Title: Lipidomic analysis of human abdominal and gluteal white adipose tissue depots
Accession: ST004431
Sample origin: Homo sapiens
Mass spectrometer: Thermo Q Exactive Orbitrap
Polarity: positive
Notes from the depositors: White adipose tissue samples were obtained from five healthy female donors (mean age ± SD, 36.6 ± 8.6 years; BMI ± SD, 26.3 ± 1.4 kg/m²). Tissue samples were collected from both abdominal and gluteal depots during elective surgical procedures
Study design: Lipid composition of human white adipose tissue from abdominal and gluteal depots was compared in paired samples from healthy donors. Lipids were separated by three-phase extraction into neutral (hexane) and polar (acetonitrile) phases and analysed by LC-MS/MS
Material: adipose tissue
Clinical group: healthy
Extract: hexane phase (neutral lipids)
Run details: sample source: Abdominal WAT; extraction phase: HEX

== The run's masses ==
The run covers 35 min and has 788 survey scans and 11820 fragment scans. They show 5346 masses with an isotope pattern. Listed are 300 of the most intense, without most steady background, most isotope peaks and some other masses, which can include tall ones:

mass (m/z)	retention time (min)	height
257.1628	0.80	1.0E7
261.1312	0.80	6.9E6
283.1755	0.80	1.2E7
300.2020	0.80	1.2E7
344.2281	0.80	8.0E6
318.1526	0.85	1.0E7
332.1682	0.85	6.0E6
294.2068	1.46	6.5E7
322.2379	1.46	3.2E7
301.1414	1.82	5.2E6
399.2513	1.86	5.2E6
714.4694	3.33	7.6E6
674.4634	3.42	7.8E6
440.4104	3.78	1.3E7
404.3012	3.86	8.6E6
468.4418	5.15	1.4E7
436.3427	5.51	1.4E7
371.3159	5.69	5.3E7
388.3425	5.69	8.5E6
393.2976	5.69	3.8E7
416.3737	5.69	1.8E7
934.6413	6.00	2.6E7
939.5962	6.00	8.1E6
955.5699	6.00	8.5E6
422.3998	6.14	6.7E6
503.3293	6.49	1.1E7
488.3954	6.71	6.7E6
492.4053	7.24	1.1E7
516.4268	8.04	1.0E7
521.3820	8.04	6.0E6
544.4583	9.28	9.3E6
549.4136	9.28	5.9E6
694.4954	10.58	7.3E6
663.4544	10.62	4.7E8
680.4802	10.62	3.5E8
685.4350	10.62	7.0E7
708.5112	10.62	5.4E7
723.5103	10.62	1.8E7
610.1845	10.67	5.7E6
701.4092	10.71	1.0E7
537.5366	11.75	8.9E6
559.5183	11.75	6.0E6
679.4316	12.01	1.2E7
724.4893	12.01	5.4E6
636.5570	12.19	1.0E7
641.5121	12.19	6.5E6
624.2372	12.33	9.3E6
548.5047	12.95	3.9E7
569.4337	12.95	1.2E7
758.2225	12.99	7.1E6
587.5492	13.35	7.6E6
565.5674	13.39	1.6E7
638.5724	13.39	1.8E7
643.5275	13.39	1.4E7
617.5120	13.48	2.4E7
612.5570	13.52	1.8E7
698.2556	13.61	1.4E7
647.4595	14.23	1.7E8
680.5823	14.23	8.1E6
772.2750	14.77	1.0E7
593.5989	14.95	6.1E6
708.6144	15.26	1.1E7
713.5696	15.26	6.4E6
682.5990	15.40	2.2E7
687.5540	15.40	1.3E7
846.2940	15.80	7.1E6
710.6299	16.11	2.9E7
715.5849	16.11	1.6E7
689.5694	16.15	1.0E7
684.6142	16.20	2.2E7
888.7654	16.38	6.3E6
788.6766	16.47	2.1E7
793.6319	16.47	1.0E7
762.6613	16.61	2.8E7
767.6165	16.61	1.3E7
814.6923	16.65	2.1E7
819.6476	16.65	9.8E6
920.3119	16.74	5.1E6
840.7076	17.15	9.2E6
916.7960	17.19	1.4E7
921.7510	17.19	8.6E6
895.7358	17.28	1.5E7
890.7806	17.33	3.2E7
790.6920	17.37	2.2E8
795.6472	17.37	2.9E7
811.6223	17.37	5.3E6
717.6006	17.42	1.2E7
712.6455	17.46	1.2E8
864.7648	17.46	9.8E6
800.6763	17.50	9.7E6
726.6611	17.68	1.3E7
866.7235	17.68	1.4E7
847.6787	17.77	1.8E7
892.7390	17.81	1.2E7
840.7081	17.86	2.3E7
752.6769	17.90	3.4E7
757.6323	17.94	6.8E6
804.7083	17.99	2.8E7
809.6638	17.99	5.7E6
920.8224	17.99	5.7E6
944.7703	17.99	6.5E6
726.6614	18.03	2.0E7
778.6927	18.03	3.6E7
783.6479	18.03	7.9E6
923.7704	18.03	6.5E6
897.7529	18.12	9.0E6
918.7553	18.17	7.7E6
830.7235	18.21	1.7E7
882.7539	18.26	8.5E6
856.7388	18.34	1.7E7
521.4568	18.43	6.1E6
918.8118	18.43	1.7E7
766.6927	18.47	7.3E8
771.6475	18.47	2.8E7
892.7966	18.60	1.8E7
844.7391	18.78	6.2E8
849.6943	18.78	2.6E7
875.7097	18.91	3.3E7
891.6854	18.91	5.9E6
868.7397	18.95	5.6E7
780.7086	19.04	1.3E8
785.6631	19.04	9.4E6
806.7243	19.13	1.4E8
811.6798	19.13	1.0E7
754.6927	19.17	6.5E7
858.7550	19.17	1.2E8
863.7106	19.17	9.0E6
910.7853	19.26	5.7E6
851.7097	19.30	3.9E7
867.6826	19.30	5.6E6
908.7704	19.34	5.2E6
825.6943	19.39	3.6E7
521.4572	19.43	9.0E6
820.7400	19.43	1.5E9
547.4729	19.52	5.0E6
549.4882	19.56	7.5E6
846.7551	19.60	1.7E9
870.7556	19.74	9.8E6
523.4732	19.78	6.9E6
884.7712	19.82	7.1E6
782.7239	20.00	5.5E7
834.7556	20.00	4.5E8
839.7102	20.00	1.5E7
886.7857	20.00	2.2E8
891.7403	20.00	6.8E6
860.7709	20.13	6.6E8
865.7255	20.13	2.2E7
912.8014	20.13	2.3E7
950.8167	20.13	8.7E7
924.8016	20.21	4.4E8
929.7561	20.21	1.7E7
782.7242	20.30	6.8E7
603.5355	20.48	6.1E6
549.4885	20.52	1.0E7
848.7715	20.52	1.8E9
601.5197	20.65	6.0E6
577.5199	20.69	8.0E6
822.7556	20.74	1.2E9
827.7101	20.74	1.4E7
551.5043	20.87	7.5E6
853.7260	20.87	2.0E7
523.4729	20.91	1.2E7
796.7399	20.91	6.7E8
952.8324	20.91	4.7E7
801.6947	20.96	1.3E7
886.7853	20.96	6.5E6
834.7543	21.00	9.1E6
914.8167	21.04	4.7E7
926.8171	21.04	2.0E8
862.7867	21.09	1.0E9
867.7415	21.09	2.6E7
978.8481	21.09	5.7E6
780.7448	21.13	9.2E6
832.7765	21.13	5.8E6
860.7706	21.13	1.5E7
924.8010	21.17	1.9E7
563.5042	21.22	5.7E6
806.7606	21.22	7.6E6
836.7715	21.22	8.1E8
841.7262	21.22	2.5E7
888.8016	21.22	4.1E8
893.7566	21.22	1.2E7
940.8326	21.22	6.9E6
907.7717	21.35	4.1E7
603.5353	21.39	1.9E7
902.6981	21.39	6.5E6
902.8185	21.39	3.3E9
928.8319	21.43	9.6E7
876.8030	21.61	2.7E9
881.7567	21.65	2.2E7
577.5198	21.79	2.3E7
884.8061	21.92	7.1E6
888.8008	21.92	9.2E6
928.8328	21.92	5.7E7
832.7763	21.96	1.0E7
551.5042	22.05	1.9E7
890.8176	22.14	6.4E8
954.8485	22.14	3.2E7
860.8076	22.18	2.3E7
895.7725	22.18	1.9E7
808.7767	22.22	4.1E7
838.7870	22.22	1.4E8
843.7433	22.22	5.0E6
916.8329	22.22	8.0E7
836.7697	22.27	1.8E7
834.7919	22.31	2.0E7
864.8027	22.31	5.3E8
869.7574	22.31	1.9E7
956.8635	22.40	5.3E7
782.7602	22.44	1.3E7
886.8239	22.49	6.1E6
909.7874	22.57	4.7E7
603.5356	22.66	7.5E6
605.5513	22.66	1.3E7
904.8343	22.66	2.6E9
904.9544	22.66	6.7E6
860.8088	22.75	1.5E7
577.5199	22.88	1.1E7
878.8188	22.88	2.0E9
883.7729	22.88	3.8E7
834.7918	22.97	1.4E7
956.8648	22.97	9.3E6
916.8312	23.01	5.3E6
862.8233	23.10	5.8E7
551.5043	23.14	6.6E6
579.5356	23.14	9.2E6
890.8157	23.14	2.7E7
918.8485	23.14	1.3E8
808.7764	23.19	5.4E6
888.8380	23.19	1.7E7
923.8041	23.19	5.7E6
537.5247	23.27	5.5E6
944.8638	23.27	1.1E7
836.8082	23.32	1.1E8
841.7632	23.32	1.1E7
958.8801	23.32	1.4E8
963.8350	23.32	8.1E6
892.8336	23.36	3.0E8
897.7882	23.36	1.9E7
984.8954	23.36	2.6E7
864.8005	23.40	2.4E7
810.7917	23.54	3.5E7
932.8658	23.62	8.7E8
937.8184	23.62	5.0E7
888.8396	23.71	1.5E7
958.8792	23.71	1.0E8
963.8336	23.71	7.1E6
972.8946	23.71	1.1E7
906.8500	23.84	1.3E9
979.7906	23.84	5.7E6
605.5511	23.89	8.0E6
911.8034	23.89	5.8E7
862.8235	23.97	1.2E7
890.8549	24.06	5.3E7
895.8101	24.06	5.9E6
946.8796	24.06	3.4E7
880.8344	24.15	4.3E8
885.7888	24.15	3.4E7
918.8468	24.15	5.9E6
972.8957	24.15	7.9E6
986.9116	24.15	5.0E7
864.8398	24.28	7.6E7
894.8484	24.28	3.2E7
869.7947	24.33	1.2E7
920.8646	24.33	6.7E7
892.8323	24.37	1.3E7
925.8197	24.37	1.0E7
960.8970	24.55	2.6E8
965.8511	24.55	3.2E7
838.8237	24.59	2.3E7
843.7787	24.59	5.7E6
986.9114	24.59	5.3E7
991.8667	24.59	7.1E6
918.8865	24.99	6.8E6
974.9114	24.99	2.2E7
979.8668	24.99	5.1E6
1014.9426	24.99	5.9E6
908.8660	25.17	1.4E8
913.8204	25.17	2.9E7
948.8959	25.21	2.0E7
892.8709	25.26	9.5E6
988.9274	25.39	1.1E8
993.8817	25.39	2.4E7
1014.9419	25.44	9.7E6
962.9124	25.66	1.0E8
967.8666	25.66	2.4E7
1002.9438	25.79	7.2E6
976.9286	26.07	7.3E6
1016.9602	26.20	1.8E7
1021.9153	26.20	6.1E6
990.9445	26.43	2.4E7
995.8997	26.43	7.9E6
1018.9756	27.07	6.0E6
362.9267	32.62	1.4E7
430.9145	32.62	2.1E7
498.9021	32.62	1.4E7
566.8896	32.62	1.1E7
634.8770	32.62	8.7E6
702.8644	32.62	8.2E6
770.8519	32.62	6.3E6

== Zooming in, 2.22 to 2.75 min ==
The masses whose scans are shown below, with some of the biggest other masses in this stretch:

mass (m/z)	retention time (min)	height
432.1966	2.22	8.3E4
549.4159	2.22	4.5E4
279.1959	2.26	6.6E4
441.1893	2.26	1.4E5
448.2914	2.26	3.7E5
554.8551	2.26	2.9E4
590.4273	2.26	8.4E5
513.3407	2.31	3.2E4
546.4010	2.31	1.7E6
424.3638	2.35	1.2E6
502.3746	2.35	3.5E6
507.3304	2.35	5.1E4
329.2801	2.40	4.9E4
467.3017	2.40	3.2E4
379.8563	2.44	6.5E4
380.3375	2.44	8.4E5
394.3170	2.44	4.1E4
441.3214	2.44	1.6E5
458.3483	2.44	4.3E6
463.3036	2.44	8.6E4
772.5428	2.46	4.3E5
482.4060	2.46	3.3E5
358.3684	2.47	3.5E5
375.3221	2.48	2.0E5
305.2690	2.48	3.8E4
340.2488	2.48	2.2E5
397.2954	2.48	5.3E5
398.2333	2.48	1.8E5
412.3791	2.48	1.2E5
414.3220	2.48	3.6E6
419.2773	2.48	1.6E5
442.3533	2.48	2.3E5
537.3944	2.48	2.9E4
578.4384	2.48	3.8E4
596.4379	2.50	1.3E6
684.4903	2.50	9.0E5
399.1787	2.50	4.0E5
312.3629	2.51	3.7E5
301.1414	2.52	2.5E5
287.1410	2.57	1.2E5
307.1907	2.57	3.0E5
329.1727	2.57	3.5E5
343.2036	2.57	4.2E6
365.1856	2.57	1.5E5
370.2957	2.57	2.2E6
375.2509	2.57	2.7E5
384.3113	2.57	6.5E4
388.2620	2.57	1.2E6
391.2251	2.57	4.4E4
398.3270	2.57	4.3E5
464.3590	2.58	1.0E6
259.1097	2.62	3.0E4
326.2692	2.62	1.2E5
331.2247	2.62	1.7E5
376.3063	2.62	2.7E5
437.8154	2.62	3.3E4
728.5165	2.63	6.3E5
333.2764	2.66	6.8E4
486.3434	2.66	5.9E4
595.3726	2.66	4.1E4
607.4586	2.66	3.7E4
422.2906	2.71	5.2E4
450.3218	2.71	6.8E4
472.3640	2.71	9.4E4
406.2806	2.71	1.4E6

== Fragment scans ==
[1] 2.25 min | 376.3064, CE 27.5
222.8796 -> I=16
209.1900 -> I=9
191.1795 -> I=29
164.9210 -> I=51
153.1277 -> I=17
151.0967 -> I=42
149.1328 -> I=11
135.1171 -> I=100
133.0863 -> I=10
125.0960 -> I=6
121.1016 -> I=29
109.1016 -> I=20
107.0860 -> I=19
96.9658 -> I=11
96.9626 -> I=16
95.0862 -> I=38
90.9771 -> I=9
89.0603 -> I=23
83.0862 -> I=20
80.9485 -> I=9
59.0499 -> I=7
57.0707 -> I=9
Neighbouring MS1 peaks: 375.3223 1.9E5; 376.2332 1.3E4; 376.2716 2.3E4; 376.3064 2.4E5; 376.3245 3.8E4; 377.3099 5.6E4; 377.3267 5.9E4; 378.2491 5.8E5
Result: Tentative composition C20H42NO5+. (p = 0.67).
Annotated peaks: 57.0707 C4H9+ | 59.0499 C3H7O+ | 83.0862 C6H11+ | 95.0862 C7H11+ | 107.0860 C8H11+ | 109.1016 C8H13+ | 125.0960 C8H13O+ | 151.0967 C6H15O4+ | 153.1277 C10H17O+ | 191.1795 C14H23+

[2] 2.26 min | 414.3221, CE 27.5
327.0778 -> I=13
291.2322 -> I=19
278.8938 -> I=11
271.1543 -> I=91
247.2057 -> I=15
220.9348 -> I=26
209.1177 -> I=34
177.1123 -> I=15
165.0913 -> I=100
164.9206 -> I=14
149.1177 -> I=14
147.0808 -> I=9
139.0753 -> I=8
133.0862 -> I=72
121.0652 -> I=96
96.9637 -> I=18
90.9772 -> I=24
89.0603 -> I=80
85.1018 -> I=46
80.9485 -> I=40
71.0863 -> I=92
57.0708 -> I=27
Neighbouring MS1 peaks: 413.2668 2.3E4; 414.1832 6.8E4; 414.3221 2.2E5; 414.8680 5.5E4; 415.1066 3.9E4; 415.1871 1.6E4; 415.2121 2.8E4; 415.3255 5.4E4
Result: Tentatively nonoxynol 4, CCCCCCCCCc1ccc(OCCOCCOCCOCCO)cc1 or a related isomer (C23H40O5, [M+NH4]+). (p = 0.51).
Annotated peaks: 57.0708 C4H9+ | 71.0863 C5H11+ | 85.1018 C6H13+ | 121.0652 C8H9O+ | 139.0753 C8H11O2+ | 147.0808 C10H11O+ | 165.0913 C10H13O2+ | 209.1177 C12H17O3+ | 271.1543 C14H23O5+ loss of C9H21N

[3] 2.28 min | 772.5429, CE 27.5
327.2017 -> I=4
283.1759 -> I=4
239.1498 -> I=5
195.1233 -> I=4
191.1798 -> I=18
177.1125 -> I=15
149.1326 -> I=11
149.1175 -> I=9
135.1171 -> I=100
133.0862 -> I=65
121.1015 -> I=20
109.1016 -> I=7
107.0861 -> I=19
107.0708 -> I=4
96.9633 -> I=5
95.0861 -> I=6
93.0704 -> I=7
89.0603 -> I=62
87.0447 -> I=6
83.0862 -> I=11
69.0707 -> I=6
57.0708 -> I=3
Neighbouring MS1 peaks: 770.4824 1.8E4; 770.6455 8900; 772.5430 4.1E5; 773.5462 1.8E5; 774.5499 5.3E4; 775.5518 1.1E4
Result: Tentative composition C38H78NO14+. This spectrum alone may not be enough to confirm it. (p = 0.80).
Annotated peaks: 69.0707 C5H9+ | 83.0862 C6H11+ | 87.0447 C4H7O2+ | 89.0603 C4H9O2+ | 93.0704 C7H9+ | 95.0861 C7H11+ | 107.0708 C4H11O3+ | 107.0861 C8H11+ | 109.1016 C8H13+ | 133.0862 C6H13O3+ | 177.1125 C8H17O4+ | 191.1798 C14H23+ | 239.1498 C10H23O6+ | 283.1759 C12H27O7+ | 327.2017 C14H31O8+

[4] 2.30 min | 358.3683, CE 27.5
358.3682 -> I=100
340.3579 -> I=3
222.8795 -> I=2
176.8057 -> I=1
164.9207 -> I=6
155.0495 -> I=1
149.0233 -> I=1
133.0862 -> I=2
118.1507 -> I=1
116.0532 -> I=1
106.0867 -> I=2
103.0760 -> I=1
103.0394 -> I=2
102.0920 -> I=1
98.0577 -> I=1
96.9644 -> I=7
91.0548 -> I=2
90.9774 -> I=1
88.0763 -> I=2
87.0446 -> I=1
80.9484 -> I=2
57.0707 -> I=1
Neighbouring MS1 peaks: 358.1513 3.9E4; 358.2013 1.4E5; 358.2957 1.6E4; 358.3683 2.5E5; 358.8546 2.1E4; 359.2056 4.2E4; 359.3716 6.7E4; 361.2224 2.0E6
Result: Composition C22H48NO2+; not identified further. The spectrum may be mixed.

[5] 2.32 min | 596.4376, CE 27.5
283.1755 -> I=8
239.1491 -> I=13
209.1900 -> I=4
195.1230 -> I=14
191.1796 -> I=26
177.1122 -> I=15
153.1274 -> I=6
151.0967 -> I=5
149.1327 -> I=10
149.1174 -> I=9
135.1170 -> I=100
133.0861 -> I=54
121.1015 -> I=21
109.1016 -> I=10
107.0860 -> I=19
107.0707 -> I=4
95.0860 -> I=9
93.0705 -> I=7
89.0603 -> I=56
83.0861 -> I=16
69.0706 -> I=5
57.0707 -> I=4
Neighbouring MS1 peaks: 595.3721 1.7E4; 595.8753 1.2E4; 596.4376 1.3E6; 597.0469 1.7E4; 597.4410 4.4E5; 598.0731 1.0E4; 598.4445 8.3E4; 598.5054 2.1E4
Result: Tentative composition C30H62NO10+. (p = 0.52).
Annotated peaks: 57.0707 C4H9+ | 69.0706 C5H9+ | 83.0861 C6H11+ | 89.0603 C4H9O2+ | 93.0705 C7H9+ | 95.0860 C7H11+ | 107.0707 C4H11O3+ | 107.0860 C8H11+ | 109.1016 C8H13+ | 133.0861 C6H13O3+ | 151.0967 C6H15O4+ | 153.1274 C10H17O+ | 177.1122 C8H17O4+ | 191.1796 C14H23+ | 195.1230 C8H19O5+ | 209.1900 C14H25O+ | 239.1491 C10H23O6+ | 283.1755 C12H27O7+

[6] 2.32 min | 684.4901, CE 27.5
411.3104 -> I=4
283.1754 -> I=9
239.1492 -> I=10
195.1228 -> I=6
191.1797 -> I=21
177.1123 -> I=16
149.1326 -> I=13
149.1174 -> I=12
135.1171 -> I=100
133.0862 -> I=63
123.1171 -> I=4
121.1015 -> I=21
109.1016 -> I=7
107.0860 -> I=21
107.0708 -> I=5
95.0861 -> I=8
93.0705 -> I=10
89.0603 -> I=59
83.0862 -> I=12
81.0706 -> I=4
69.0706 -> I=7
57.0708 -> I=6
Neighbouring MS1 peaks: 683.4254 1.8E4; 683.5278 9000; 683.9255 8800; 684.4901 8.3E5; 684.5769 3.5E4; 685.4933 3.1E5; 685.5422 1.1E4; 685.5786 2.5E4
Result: Likely formula C34H66O12 ([M+NH4]+, ion C34H70NO12+). (p = 0.70).
Annotated peaks: 57.0708 C4H9+ | 69.0706 C5H9+ | 81.0706 C6H9+ | 83.0862 C6H11+ | 89.0603 C4H9O2+ | 93.0705 C7H9+ | 95.0861 C7H11+ | 107.0708 C4H11O3+ | 107.0860 C8H11+ | 109.1016 C8H13+ | 133.0862 C6H13O3+ | 177.1123 C8H17O4+ | 191.1797 C14H23+ | 195.1228 C8H19O5+ | 239.1492 C10H23O6+ | 283.1754 C12H27O7+
Structure candidates for C34H66O12 [M+NH4]+, most likely first: 0.35 CC(C)CC(C)(C#CC(C)(CC(C)C)OCCOCCOCCOCCOCCO)OCCOCCOCCOCCOCCO | 0.65 other

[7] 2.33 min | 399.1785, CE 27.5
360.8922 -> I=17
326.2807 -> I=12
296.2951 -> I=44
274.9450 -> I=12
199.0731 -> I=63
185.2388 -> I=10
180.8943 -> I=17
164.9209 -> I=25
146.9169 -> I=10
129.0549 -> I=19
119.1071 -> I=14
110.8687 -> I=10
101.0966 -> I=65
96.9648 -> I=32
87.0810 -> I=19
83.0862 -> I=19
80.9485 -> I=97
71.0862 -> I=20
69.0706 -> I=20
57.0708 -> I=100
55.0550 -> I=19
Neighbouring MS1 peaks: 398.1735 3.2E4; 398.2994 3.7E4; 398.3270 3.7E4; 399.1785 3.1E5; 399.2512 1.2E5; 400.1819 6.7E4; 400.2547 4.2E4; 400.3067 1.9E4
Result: [M+K]+ of C18H32O7, probably Tributyl citrate, CCCCOC(=O)CC(O)(CC(=O)OCCCC)C(=O)OCCCC. Another ion of the same compound would help confirm this. (p = 0.77).
Annotated peaks: 55.0550 C4H7+ | 57.0708 C4H9+ (piece *CCCC) | 69.0706 C5H9+ | 71.0862 C5H11+ | 83.0862 C6H11+ | 87.0810 C5H11O+ | 101.0966 C6H13O+ | 119.1071 C6H15O2+ | 129.0549 C6H9O3+ | 199.0731 C8H16KO3+

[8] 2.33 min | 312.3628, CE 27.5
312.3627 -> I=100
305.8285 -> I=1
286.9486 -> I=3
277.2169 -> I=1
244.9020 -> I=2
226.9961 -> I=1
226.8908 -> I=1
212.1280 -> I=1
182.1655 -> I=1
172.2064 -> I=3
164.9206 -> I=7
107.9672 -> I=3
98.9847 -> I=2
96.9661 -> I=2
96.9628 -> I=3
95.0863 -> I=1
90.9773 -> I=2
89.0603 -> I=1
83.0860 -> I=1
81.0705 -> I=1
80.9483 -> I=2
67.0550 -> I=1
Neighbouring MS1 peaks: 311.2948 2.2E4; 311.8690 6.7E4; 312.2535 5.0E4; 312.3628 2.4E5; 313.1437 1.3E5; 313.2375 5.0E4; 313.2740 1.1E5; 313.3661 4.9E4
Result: Tentative composition C21H46N+. This spectrum alone may not be enough to confirm it.

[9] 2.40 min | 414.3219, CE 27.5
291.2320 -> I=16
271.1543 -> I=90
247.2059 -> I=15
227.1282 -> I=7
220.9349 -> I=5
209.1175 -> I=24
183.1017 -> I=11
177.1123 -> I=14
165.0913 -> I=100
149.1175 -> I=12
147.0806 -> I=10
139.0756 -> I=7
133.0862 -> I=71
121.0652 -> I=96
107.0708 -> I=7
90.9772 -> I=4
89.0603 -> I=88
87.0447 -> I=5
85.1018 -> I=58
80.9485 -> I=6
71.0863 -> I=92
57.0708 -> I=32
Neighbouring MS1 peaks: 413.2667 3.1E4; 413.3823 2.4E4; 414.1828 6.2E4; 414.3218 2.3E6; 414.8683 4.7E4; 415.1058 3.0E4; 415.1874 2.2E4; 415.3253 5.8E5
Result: Tentatively nonoxynol 4, CCCCCCCCCc1ccc(OCCOCCOCCOCCO)cc1 or a related isomer (C23H40O5, [M+NH4]+). (p = 0.51).
Annotated peaks: 57.0708 C4H9+ | 71.0863 C5H11+ | 85.1018 C6H13+ | 87.0447 C4H7O2+ | 107.0708 C4H11O3+ | 121.0652 C8H9O+ | 139.0756 C8H11O2+ | 147.0806 C10H11O+ | 165.0913 C10H13O2+ | 183.1017 C10H15O3+ | 209.1175 C12H17O3+ | 227.1282 C12H19O4+ loss of C11H25NO | 271.1543 C14H23O5+ loss of C9H21N

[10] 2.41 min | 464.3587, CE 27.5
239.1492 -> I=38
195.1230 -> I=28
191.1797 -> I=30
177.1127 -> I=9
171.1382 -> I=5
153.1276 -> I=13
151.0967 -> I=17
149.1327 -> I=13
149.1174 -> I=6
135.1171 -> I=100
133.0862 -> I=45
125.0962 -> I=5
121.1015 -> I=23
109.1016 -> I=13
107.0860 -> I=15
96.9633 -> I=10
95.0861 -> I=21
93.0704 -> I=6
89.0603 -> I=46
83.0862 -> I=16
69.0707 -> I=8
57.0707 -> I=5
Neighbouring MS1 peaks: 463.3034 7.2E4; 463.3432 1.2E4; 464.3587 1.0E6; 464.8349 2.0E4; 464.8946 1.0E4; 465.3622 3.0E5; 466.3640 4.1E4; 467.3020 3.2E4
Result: Tentative composition C24H50NO7+. This spectrum alone may not be enough to confirm it. (p = 0.81).
Annotated peaks: 57.0707 C4H9+ | 69.0707 C5H9+ | 83.0862 C6H11+ | 93.0704 C7H9+ | 95.0861 C7H11+ | 107.0860 C8H11+ | 109.1016 C8H13+ | 125.0962 C8H13O+ | 151.0967 C6H15O4+ | 153.1276 C10H17O+ | 171.1382 C10H19O2+ | 191.1797 C14H23+ | 195.1230 C8H19O5+ | 239.1492 C10H23O6+
Structure candidates for C24H46O7 [M+NH4]+, most likely first: 0.48 Tetraethylene glycol di(2-ethylhexanoate), CCCCC(CC)C(=O)OCCOCCOCCOCCOC(=O)C(CC)CCCC | 0.03 2-[2-[2-(2-octanoyloxyethoxy)ethoxy]ethoxy]ethyl octanoate, CCCCCCCC(=O)OCCOCCOCCOCCOC(=O)CCCCCCC | 0.49 other

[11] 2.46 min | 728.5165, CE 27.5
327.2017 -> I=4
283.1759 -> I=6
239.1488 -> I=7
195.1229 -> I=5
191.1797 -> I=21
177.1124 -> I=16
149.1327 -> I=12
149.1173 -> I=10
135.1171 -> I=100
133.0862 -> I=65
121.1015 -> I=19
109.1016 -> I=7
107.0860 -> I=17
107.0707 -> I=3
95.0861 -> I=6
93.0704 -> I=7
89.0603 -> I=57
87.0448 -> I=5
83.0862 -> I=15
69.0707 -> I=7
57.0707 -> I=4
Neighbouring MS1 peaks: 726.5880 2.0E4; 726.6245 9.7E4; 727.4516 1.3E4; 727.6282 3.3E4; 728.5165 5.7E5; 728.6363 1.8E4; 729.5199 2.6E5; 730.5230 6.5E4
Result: Tentative composition C36H74NO13+. This spectrum alone may not be enough to confirm it. (p = 0.81).
Annotated peaks: 57.0707 C4H9+ | 69.0707 C5H9+ | 83.0862 C6H11+ | 87.0448 C4H7O2+ | 89.0603 C4H9O2+ | 93.0704 C7H9+ | 95.0861 C7H11+ | 107.0860 C8H11+ | 109.1016 C8H13+ | 133.0862 C6H13O3+ | 177.1124 C8H17O4+ | 191.1797 C14H23+ | 195.1229 C8H19O5+ | 283.1759 C12H27O7+ | 327.2017 C14H31O8+
Structure candidates for C36H70O13 [M+NH4]+, most likely first: 0.12 CCCCCCCCCC(=O)OCCOCCOCCOCCOCCOCCOCCOCCOCCOCCOC(=O)CCCCC | 0.08 CCCCC(CC)C(=O)OCCOCCOCCOCCOCCOCCOCCOCCOCCOCCOC(=O)C(CC)CCCC | 0.04 CCCCCCCC(=O)OCCOCCOCCOCCOCCOCCOCCOCCOCCOCCOC(=O)C(CC)CCCC | 0.76 other

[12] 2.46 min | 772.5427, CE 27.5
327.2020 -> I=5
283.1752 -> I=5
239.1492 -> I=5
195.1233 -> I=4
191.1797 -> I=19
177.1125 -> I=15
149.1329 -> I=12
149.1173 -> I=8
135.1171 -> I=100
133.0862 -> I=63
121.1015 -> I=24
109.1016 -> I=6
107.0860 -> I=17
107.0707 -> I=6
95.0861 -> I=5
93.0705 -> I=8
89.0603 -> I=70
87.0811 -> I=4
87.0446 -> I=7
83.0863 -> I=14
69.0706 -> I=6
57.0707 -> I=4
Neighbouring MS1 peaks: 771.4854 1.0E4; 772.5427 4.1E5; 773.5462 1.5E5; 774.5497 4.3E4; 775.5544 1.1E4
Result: Tentative composition C38H78NO14+. This spectrum alone may not be enough to confirm it. (p = 0.80).
Annotated peaks: 57.0707 C4H9+ | 69.0706 C5H9+ | 83.0863 C6H11+ | 87.0446 C4H7O2+ | 87.0811 C5H11O+ | 89.0603 C4H9O2+ | 93.0705 C7H9+ | 95.0861 C7H11+ | 107.0707 C4H11O3+ | 107.0860 C8H11+ | 109.1016 C8H13+ | 133.0862 C6H13O3+ | 177.1125 C8H17O4+ | 191.1797 C14H23+ | 195.1233 C8H19O5+ | 239.1492 C10H23O6+ | 327.2020 C14H31O8+

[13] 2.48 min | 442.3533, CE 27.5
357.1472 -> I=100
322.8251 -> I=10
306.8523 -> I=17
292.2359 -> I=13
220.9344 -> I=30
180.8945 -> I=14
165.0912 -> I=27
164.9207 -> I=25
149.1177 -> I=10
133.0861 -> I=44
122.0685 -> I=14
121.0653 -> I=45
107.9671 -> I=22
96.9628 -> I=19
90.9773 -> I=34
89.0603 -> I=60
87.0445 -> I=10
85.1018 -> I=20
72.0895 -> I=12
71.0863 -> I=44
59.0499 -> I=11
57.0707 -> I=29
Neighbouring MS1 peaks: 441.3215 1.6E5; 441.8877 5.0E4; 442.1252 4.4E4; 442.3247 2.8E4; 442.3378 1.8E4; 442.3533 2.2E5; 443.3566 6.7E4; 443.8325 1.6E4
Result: Tentative composition C25H48NO5+. (p = 0.65).
Annotated peaks: 57.0707 C4H9+ | 59.0499 C3H7O+ | 71.0863 C5H11+ | 85.1018 C6H13+ | 87.0445 C4H7O2+ | 121.0653 C8H9O+ | 165.0912 C10H13O2+
Structure candidates for C25H44O5 [M+NH4]+, most likely first: 0.10 CCCCCCCCCc1ccc(OCCOCCOCCOCCOCC)cc1 | 0.04 CCCCCCCCCCCc1ccc(OCCOCCOCCOCCO)cc1 (in silico) | 0.86 other

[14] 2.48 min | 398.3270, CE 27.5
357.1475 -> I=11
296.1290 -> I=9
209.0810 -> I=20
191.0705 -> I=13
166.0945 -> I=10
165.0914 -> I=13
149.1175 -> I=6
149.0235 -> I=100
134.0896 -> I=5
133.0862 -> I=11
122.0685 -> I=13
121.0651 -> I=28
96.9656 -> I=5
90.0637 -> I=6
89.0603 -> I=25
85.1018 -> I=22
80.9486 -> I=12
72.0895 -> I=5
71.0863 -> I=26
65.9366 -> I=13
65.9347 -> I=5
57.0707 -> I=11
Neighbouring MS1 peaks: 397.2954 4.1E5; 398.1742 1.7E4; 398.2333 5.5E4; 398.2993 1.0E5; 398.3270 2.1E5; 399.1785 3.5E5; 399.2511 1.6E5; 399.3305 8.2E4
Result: Likely formula C23H40O4 ([M+NH4]+, ion C23H44NO4+). The spectrum may be mixed.

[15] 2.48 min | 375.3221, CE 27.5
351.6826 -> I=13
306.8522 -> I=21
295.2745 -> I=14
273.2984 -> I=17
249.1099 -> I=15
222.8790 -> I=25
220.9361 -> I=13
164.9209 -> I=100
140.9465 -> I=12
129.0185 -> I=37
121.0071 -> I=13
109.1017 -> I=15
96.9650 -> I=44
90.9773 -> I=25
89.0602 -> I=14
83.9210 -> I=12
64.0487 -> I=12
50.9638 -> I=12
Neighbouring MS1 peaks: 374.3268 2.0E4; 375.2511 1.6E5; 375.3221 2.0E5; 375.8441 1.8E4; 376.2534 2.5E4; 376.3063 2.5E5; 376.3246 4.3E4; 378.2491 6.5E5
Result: Small ions: 109.1017 C8H13+, 89.0602 C4H9O2+. No confident formula. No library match.

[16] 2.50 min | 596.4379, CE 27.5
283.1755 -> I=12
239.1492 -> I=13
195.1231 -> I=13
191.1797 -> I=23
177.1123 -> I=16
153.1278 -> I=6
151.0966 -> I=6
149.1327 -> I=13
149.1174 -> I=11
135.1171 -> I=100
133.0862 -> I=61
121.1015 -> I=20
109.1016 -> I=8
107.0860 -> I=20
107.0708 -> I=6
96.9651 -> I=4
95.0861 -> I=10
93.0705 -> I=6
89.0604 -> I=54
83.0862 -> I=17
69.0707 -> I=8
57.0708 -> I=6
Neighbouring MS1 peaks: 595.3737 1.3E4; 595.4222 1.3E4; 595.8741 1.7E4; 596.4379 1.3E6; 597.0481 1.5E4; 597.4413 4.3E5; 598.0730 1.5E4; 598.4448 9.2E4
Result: Tentative composition C30H62NO10+. (p = 0.52).
Annotated peaks: 57.0708 C4H9+ | 69.0707 C5H9+ | 83.0862 C6H11+ | 89.0604 C4H9O2+ | 93.0705 C7H9+ | 95.0861 C7H11+ | 107.0708 C4H11O3+ | 107.0860 C8H11+ | 109.1016 C8H13+ | 133.0862 C6H13O3+ | 151.0966 C6H15O4+ | 153.1278 C10H17O+ | 177.1123 C8H17O4+ | 191.1797 C14H23+ | 195.1231 C8H19O5+ | 239.1492 C10H23O6+ | 283.1755 C12H27O7+

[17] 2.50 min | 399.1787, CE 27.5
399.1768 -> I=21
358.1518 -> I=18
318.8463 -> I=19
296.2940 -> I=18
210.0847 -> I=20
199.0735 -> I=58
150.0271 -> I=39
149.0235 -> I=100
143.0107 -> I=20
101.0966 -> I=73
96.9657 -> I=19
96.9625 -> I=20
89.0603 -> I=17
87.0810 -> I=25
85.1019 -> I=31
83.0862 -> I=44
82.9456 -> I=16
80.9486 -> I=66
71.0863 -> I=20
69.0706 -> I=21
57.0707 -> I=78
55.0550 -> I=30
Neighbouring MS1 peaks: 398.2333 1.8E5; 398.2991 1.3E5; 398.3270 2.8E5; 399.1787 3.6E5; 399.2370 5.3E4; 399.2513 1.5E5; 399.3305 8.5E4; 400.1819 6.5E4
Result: [M+K]+ of C18H32O7, probably Tributyl citrate, CCCCOC(=O)CC(O)(CC(=O)OCCCC)C(=O)OCCCC. Another ion of the same compound would help confirm this. (p = 0.77).
Annotated peaks: 55.0550 C4H7+ | 57.0707 C4H9+ (piece *CCCC) | 69.0706 C5H9+ | 71.0863 C5H11+ | 83.0862 C6H11+ | 85.1019 C6H13+ | 87.0810 C5H11O+ | 89.0603 C4H9O2+ | 101.0966 C6H13O+ | 143.0107 C4H8KO3+ | 149.0235 C8H5O3+ | 199.0735 C8H16KO3+ | 399.1768 C18H32KO7+ (precursor)

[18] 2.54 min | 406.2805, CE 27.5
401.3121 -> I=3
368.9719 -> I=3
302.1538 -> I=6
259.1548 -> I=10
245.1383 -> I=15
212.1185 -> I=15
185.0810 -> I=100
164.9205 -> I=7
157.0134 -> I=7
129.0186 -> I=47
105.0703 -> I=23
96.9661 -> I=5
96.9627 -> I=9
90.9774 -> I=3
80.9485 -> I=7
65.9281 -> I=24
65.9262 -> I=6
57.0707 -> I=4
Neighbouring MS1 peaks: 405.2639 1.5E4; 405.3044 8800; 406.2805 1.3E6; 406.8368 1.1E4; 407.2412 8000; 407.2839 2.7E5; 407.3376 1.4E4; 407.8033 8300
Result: Tentatively CCCCCCOC(=O)C(O)(CC(=O)OCCCC)CC(=O)OCCCC or a related isomer (C20H36O7, [M+NH4]+). (p = 0.52).
Annotated peaks: 57.0707 C4H9+ | 105.0703 C8H9+ | 129.0186 C5H5O4+ | 157.0134 C6H5O5+ | 185.0810 C9H13O4+ | 259.1548 C13H23O5+ loss of C7H17NO2
Structure candidates for C20H36O7 [M+NH4]+, most likely first: 0.41 CCCCCCOC(=O)C(O)(CC(=O)OCCCC)CC(=O)OCCCC | 0.07 CCCCCCOC(=O)CC(O)(CC(=O)OCCCC)C(=O)OCCCC (in silico) | 0.52 other

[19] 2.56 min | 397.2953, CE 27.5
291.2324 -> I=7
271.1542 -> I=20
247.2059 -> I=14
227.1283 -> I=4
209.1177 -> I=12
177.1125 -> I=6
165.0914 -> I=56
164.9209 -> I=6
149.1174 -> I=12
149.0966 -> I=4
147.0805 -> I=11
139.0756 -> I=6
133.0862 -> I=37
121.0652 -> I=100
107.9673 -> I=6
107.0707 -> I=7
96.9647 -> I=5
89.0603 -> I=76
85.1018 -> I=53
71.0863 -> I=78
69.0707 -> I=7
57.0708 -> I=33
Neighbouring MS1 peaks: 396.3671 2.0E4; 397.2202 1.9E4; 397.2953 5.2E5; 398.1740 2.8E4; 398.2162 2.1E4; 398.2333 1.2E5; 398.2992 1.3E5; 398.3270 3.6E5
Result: This mass peaks at the same time as that of scan 2, and together they fit one molecule, C23H40O5, as [M+NH4]+ there and [M+H]+ here. That would make the ion C23H41O5+.
Annotated peaks: 57.0708 C4H9+ | 69.0707 C5H9+ | 71.0863 C5H11+ | 85.1018 C6H13+ | 107.0707 C4H11O3+ | 121.0652 C8H9O+ | 139.0756 C8H11O2+ | 147.0805 C10H11O+ | 165.0914 C10H13O2+ | 209.1177 C12H17O3+ loss of C11H24O2 | 247.2059 C17H27O+ loss of C6H14O4 | 291.2324 C19H31O2+ loss of C4H10O3
Structure candidates for C23H40O5 [M+H]+, most likely first: 0.17 CCCCCCC(C)(C)c1ccc(OCCOCCOCCOCCO)cc1 | 0.15 nonoxynol 4, CCCCCCCCCc1ccc(OCCOCCOCCOCCO)cc1 | 0.68 other

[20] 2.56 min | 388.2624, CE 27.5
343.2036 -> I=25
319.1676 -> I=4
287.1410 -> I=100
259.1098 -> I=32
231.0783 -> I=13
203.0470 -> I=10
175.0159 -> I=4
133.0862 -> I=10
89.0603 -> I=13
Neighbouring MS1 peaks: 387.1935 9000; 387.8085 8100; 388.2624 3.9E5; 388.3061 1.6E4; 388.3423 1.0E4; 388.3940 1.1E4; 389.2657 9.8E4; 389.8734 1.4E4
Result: Likely formula C20H35O4P ([M+NH4]+, ion C20H39NO4P+). (p = 0.88).
Annotated peaks: 175.0159 C6H8O4P+ | 203.0470 C8H12O4P+ loss of C12H27N | 231.0783 C10H16O4P+ loss of C10H23N | 259.1098 C12H20O4P+ loss of C8H19N | 287.1410 C14H24O4P+ loss of C6H15N | 343.2036 C18H32O4P+ loss of C2H7N

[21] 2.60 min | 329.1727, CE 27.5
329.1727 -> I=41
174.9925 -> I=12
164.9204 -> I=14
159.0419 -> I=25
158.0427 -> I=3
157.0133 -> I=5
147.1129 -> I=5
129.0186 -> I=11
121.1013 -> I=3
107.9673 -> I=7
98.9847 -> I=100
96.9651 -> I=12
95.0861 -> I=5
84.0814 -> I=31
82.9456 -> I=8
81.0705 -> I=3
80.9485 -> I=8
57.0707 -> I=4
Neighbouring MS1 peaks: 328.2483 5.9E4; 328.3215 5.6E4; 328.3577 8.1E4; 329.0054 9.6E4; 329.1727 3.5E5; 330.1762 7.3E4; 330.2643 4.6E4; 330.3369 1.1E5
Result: Small ions: 95.0861 C7H11+, 84.0814 C5H10N+. Possible markers: 84.0814 (lysine or pipecolate immonium). No confident formula. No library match.

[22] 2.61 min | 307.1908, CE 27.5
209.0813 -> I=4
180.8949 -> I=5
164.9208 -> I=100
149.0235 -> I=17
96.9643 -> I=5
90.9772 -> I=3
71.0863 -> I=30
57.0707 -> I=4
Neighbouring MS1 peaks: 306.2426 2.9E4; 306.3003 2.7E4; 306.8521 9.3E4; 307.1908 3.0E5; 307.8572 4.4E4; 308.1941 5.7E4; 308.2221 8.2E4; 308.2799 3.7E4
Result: Likely formula C18H26O4 ([M+H]+, ion C18H27O4+). Some main peaks are unassigned, so the spectrum may be mixed.

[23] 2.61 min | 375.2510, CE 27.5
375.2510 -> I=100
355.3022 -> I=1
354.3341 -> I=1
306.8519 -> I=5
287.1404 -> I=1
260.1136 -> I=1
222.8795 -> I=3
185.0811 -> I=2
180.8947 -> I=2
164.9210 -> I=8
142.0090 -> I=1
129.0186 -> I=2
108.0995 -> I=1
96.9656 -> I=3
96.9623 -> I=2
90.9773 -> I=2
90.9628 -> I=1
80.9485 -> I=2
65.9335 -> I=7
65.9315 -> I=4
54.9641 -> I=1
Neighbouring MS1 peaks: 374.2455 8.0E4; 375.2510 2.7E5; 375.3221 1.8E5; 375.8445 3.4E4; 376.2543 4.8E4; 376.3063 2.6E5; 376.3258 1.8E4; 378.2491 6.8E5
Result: Composition C21H36NaO4+; not identified further. Another ion of the same compound would help confirm this.

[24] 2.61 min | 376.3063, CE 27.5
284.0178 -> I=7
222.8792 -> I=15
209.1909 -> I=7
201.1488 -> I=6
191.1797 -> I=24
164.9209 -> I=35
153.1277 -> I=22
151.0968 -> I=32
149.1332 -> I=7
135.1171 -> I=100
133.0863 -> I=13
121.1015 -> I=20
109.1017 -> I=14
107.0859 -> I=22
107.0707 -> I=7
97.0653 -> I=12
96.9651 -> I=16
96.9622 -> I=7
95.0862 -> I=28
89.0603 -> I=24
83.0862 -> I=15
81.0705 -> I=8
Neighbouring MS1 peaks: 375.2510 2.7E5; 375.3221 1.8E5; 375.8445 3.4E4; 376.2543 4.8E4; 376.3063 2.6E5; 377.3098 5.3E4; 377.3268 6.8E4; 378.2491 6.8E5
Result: Tentative composition C20H42NO5+. (p = 0.67).
Annotated peaks: 81.0705 C6H9+ | 83.0862 C6H11+ | 95.0862 C7H11+ | 97.0653 C6H9O+ | 107.0707 C4H11O3+ | 107.0859 C8H11+ | 109.1017 C8H13+ | 151.0968 C6H15O4+ | 153.1277 C10H17O+ | 191.1797 C14H23+ | 201.1488 C11H21O3+ loss of C9H21NO2

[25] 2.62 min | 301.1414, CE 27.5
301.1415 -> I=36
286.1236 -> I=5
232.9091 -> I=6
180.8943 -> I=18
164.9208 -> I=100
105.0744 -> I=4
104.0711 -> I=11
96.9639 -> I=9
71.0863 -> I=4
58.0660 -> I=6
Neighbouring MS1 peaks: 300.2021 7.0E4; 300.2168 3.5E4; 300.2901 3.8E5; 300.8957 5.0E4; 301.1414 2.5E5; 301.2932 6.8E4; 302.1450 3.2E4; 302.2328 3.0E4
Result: Composition C16H22NaO4+; not identified further. Another ion of the same compound would help confirm this. Some main peaks are unassigned, so the spectrum may be mixed.

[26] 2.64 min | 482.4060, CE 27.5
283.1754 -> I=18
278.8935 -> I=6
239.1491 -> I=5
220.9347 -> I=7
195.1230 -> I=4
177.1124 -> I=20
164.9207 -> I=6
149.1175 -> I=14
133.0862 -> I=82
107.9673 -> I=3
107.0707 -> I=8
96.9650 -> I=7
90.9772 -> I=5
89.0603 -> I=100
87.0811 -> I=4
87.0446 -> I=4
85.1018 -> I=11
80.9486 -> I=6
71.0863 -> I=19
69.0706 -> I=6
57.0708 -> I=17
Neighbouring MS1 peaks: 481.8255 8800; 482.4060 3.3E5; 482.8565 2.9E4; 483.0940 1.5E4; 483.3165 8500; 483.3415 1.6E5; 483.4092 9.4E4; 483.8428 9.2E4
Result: Likely formula C25H52O7 ([M+NH4]+, ion C25H56NO7+). (p = 0.90).
Annotated peaks: 57.0708 C4H9+ | 69.0706 C5H9+ | 71.0863 C5H11+ | 85.1018 C6H13+ | 107.0707 C4H11O3+ | 239.1491 C10H23O6+
Structure candidates for C25H52O7 [M+NH4]+, most likely first: 0.23 CCCCCCCCCCCCCOCCOCCOCCOCCOCCOCCO | 0.06 CCCCCCCCCCCC(C)OCCOCCOCCOCCOCCOCCO (in silico) | 0.71 other

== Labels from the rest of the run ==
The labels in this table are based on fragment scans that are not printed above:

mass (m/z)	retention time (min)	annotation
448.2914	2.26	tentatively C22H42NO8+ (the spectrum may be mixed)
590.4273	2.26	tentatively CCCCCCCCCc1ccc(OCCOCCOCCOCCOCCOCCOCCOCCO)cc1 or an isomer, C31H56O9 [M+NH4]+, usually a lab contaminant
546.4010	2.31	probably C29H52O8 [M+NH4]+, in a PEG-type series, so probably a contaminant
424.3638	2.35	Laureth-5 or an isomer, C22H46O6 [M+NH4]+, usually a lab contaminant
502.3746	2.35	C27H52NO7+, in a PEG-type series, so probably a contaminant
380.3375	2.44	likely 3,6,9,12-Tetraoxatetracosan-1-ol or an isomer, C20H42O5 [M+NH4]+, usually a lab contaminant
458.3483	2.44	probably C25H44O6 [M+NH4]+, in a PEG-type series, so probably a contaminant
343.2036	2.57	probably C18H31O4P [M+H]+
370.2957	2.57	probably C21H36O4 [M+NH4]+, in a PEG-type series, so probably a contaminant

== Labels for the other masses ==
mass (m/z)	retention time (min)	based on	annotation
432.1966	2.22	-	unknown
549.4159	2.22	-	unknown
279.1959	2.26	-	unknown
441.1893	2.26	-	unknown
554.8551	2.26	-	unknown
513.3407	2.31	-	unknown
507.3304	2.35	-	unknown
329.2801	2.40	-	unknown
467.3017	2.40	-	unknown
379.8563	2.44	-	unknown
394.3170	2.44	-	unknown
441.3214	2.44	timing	probably [M+H]+ of the molecule that gives 458.3483 (C25H44O6), in a PEG-type series, so probably a contaminant
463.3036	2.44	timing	probably [M+Na]+ of the molecule that gives 458.3483 (C25H44O6), in a PEG-type series, so probably a contaminant
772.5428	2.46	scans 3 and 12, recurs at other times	tentatively C38H78NO14+ (perhaps background, or a peak's tail)
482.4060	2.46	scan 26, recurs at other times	probably C25H52O7 [M+NH4]+ (perhaps background, or a peak's tail)
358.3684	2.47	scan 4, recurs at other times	probably C22H48NO2+ (the spectrum may be mixed) (perhaps background, or a peak's tail)
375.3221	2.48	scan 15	unknown
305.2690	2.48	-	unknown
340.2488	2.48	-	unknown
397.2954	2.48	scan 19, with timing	probably [M+H]+ of the molecule that gives 414.3220 (tentatively nonoxynol 4 or an isomer), usually a lab contaminant
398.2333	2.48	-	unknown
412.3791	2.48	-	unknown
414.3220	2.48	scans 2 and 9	tentatively nonoxynol 4 or an isomer, C23H40O5 [M+NH4]+, usually a lab contaminant
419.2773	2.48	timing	probably [M+Na]+ of the molecule that gives 414.3220 (tentatively nonoxynol 4 or an isomer), usually a lab contaminant
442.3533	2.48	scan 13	tentatively C25H48NO5+
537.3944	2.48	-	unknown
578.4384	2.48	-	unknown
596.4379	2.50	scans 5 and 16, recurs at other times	tentatively C30H62NO10+ (perhaps background, or a peak's tail)
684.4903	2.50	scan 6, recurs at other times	probably C34H66O12 [M+NH4]+ (perhaps background, or a peak's tail)
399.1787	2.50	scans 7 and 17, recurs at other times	likely Tributyl citrate, C18H32O7 [M+K]+, usually a lab contaminant (perhaps background, or a peak's tail)
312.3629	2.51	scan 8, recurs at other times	tentatively C21H46N+ (perhaps background, or a peak's tail)
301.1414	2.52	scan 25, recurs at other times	probably C16H22NaO4+ (the spectrum may be mixed) (perhaps background, or a peak's tail)
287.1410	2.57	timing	probably an in-source fragment of the molecule that gives 388.2620 (C20H35O4P)
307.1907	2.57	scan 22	probably C18H26O4 [M+H]+ (the spectrum may be mixed)
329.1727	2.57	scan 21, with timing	probably [M+Na]+ of the molecule that gives 307.1907 (C18H26O4)
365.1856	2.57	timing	probably [M+Na]+ of the molecule that gives 343.2036 (C18H31O4P)
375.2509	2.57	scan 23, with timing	probably [M+Na]+ of the molecule that gives 370.2957 (C21H36O4), in a PEG-type series, so probably a contaminant
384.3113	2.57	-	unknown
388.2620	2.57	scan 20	probably C20H35O4P [M+NH4]+
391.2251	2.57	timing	probably [M+K]+ of the molecule that gives 370.2957 (C21H36O4), in a PEG-type series, so probably a contaminant
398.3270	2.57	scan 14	probably C23H40O4 [M+NH4]+ (the spectrum may be mixed)
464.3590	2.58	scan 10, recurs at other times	tentatively C24H50NO7+ (perhaps background, or a peak's tail)
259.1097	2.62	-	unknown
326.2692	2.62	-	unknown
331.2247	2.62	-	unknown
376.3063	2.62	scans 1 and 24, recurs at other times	tentatively C20H42NO5+ (perhaps background, or a peak's tail)
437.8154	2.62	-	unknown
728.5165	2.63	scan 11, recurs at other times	tentatively C36H74NO13+ (perhaps background, or a peak's tail)
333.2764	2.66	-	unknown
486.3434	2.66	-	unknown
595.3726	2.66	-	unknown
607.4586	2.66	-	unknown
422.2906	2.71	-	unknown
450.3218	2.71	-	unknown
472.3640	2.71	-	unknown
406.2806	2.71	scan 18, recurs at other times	tentatively CCCCCCOC(=O)C(O)(CC(=O)OCCCC)CC(=O)OCCCC or an isomer, C20H36O7 [M+NH4]+, usually a lab contaminant (perhaps background, or a peak's tail)

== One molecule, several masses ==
- At 2.44 min, 3 masses probably come from one molecule, C25H44O6, in a PEG-type series, so probably a contaminant: 458.3483 [M+NH4]+, 441.3214 [M+H]+ and 463.3036 [M+Na]+.
- At 2.48 min, 3 masses probably come from one molecule, tentatively nonoxynol 4 or an isomer (C23H40O5), usually a lab contaminant: 414.3220 [M+NH4]+, 397.2954 [M+H]+ and 419.2773 [M+Na]+.
- At 2.57 min, 2 masses probably come from one molecule, C20H35O4P: 388.2620 [M+NH4]+ and 287.1410 fragment.
- At 2.57 min, 2 masses probably come from one molecule, C18H26O4: 307.1907 [M+H]+ and 329.1727 [M+Na]+.
- At 2.57 min, 2 masses probably come from one molecule, C18H31O4P: 343.2036 [M+H]+ and 365.1856 [M+Na]+.
- At 2.57 min, 3 masses probably come from one molecule, C21H36O4, in a PEG-type series, so probably a contaminant: 370.2957 [M+NH4]+, 375.2509 [M+Na]+ and 391.2251 [M+K]+.